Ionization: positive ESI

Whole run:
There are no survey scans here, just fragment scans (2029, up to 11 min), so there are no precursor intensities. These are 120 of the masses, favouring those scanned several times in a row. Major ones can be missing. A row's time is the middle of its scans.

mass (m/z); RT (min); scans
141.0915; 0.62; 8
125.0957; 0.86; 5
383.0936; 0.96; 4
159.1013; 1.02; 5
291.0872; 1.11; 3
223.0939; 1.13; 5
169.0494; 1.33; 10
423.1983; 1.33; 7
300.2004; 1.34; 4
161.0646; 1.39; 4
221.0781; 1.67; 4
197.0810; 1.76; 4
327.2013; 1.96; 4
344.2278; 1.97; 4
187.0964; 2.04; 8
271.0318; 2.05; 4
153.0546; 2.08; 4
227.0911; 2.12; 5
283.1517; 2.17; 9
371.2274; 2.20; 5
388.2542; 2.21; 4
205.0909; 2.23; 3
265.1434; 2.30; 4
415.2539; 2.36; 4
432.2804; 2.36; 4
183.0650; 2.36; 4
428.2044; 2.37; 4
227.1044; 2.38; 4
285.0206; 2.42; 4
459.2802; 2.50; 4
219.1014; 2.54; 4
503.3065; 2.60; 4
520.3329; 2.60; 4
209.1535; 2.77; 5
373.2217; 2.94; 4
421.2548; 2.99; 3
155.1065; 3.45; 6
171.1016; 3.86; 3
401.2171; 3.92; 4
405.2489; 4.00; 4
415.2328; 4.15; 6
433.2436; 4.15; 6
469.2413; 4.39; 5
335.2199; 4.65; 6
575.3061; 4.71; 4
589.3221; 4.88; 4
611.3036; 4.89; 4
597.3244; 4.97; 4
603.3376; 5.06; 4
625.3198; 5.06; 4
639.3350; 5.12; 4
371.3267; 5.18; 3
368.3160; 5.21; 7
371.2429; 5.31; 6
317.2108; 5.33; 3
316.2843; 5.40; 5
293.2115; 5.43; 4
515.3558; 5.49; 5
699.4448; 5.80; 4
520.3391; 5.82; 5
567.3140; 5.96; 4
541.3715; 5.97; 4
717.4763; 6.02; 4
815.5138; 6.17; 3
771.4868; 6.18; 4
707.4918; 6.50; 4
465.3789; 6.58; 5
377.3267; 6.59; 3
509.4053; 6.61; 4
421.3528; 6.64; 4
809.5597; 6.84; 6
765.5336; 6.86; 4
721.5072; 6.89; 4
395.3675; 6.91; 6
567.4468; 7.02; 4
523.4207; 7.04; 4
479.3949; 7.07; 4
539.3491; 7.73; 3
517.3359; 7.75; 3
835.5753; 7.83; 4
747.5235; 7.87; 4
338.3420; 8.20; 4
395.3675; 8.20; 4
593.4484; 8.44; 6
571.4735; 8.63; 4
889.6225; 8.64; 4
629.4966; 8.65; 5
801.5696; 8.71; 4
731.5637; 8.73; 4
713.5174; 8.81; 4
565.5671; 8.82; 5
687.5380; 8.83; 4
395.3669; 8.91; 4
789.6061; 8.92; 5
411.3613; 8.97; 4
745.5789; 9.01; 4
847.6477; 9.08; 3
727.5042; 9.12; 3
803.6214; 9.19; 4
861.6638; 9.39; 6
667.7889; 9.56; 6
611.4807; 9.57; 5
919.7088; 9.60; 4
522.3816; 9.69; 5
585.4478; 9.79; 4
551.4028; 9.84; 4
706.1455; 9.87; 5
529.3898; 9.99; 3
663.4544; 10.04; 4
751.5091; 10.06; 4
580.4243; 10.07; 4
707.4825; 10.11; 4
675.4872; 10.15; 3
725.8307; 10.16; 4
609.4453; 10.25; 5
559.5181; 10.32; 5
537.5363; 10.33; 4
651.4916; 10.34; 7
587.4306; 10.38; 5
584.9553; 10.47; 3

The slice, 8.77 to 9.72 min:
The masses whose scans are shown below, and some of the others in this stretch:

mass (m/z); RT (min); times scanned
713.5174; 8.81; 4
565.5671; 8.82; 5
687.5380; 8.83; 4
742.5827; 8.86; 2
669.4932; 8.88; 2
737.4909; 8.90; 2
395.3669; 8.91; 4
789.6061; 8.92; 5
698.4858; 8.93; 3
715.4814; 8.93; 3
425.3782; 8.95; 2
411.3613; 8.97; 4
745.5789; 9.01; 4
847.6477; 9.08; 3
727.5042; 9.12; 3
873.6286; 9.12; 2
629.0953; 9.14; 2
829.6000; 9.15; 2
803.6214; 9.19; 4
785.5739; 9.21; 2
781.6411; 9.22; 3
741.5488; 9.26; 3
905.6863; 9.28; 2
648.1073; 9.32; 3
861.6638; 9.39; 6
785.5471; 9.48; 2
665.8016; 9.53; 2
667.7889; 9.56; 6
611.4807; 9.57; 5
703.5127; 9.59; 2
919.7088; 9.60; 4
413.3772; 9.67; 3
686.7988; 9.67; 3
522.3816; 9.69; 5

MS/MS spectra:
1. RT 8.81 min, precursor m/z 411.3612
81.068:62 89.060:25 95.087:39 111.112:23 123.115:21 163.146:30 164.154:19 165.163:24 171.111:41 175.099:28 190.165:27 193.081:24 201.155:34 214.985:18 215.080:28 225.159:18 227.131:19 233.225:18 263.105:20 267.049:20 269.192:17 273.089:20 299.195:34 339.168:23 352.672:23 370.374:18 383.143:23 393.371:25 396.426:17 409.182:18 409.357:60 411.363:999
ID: Ion formula probably C29H47O+. A better scan would help confirm this.

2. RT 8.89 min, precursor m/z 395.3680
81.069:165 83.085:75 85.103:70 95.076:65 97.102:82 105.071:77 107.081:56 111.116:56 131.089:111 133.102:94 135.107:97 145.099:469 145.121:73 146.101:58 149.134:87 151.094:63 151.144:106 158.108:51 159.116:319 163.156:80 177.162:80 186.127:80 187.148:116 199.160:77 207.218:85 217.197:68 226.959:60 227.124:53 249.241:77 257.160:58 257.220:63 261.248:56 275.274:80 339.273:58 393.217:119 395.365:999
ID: The ion is C29H47+. A better scan would help confirm this.

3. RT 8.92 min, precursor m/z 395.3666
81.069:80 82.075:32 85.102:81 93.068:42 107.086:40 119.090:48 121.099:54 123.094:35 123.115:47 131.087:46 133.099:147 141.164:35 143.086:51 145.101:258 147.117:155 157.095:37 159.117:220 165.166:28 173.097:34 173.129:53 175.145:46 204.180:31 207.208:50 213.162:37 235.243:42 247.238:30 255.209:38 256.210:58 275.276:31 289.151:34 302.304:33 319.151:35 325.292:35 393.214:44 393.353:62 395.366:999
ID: The ion is C29H47+. A better scan would help confirm this.

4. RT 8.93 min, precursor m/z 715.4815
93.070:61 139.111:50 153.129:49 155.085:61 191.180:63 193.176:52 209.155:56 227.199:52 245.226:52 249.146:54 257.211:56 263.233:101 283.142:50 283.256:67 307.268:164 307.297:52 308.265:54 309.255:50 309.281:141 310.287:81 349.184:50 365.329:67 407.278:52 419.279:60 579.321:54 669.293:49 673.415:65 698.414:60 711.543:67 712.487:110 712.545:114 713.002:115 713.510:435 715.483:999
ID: Small ions: 155.085 C12H11+, 139.111 C9H15O+, 93.070 C7H9+.

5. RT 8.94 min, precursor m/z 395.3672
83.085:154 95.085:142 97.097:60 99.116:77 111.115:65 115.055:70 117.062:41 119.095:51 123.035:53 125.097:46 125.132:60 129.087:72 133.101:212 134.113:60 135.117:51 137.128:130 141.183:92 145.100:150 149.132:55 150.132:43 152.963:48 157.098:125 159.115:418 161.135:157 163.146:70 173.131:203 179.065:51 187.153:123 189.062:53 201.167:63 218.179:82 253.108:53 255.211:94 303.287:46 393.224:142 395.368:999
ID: Ion formula probably C29H47+.

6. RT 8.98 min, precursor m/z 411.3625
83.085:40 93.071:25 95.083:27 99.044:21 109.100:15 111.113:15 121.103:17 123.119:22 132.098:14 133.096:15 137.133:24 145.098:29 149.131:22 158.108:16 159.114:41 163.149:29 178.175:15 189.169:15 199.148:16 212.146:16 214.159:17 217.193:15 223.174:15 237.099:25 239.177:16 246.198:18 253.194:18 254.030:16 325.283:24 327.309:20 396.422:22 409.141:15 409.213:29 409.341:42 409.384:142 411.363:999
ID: The ion is C29H47O+. A better scan would help confirm this.

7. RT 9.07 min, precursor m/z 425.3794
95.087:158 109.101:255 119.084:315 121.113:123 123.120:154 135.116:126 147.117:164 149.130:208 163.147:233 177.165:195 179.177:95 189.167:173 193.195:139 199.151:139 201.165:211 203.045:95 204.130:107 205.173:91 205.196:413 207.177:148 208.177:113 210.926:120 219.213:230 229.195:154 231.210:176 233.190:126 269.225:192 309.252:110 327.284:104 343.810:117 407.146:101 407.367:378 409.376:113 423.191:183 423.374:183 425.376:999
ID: The ion is C30H49O+. A better scan would help confirm this.

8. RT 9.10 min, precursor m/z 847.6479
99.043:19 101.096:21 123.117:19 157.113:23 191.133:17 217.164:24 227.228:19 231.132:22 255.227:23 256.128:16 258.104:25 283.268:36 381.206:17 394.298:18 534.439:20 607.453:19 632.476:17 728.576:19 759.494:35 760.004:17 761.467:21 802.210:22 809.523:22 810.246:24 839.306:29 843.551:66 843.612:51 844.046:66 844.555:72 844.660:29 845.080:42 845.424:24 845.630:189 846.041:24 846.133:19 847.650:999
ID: Small ions: 123.117 C9H15+, 101.096 C6H13O+.

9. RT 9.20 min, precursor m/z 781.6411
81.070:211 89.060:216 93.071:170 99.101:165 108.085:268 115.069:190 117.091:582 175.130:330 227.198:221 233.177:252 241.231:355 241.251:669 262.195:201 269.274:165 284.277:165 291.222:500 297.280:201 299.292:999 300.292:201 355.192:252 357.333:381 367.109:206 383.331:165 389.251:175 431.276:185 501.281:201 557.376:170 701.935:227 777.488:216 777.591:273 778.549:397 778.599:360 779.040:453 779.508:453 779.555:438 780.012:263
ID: Small ions: 117.091 C6H13O2+, 81.070 C6H9+.

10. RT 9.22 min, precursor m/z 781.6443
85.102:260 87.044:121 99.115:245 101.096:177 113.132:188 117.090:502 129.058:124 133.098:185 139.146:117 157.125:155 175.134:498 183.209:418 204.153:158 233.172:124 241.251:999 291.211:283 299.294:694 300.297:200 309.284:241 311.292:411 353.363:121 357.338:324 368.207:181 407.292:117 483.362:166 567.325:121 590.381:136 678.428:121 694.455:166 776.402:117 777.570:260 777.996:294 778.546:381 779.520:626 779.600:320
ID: Small ions: 113.132 C8H17+, 101.096 C6H13O+.

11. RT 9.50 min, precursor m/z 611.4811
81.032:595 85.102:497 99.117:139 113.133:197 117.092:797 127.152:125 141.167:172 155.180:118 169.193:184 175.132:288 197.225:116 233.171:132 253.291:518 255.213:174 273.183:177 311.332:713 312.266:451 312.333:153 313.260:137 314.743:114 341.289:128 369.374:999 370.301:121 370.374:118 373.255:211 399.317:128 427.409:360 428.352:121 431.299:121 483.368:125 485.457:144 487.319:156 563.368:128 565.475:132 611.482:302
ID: Neutral losses: CH2O2 to 565.475. Small ions: 155.180 C11H23+, 99.117 C7H15+.

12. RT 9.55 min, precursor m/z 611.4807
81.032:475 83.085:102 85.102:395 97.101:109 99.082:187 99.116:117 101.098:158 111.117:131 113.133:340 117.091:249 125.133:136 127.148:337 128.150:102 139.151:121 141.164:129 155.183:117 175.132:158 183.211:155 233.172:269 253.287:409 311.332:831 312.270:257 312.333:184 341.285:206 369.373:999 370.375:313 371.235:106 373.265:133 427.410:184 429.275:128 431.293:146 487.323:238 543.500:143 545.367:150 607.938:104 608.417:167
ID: Small ions: 127.148 C9H19+, 117.091 C6H13O2+, 97.101 C7H13+, 83.085 C6H11+.

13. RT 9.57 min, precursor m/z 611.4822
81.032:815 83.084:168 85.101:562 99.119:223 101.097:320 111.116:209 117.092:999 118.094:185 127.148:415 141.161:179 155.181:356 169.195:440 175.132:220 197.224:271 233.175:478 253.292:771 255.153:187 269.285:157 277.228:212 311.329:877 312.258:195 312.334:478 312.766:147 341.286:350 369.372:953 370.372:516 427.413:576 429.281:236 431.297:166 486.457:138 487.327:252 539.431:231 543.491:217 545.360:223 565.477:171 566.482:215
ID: Neutral losses: CH2O2 to 565.477. Small ions: 169.195 C12H25+, 127.148 C9H19+, 85.101 C6H13+.

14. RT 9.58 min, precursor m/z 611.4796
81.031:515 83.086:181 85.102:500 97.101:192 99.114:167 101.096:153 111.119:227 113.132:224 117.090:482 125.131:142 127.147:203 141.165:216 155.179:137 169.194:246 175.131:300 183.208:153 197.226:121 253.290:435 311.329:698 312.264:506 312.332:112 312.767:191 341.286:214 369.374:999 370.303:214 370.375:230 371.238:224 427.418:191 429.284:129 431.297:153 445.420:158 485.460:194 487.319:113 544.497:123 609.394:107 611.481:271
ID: Small ions: 155.179 C11H23+, 117.090 C6H13O2+, 113.132 C8H17+, 101.096 C6H13O+, 97.101 C7H13+, 83.086 C6H11+.

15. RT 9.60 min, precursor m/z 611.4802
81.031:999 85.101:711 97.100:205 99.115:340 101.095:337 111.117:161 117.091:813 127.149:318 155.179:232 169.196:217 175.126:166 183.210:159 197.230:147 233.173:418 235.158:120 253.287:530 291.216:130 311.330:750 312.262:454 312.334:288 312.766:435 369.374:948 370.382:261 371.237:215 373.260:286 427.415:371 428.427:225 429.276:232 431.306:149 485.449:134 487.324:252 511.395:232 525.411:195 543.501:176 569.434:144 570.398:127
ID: Neutral losses: C3H6 to 569.434. Small ions: 155.179 C11H23+, 117.091 C6H13O2+, 111.117 C8H15+, 85.101 C6H13+.

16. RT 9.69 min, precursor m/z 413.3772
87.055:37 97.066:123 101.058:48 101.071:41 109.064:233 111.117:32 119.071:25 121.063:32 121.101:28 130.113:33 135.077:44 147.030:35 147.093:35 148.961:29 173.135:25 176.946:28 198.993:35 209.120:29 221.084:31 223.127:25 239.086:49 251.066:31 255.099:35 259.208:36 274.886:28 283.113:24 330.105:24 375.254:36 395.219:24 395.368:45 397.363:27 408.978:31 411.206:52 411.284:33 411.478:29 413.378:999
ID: Ion formula probably C29H49O+.

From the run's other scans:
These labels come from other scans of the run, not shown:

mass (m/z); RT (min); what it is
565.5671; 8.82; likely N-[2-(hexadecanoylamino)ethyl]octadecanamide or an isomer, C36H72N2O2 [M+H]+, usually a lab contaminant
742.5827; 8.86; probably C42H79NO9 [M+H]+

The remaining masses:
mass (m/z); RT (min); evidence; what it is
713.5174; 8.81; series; likely an ethoxylated polymer, one of a series with steps of C2H4O
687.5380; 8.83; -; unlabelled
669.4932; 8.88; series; likely an ethoxylated polymer, one of a series with steps of C2H4O
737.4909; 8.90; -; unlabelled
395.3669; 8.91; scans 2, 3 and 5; probably C29H47+
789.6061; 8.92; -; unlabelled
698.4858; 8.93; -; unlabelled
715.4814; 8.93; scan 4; unlabelled
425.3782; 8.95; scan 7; probably C30H49O+
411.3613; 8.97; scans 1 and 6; tentatively C29H47O+
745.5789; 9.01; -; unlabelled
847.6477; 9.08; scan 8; unlabelled
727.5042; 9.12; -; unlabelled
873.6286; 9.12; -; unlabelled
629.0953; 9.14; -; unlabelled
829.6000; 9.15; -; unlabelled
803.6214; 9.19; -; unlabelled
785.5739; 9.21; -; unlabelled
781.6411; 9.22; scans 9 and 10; unlabelled
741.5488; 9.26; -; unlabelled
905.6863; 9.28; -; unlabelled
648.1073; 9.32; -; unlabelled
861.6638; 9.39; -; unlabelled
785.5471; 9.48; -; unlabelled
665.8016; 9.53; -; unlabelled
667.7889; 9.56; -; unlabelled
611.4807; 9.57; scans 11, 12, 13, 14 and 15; unlabelled
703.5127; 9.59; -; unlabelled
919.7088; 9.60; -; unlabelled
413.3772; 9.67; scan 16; tentatively C29H49O+
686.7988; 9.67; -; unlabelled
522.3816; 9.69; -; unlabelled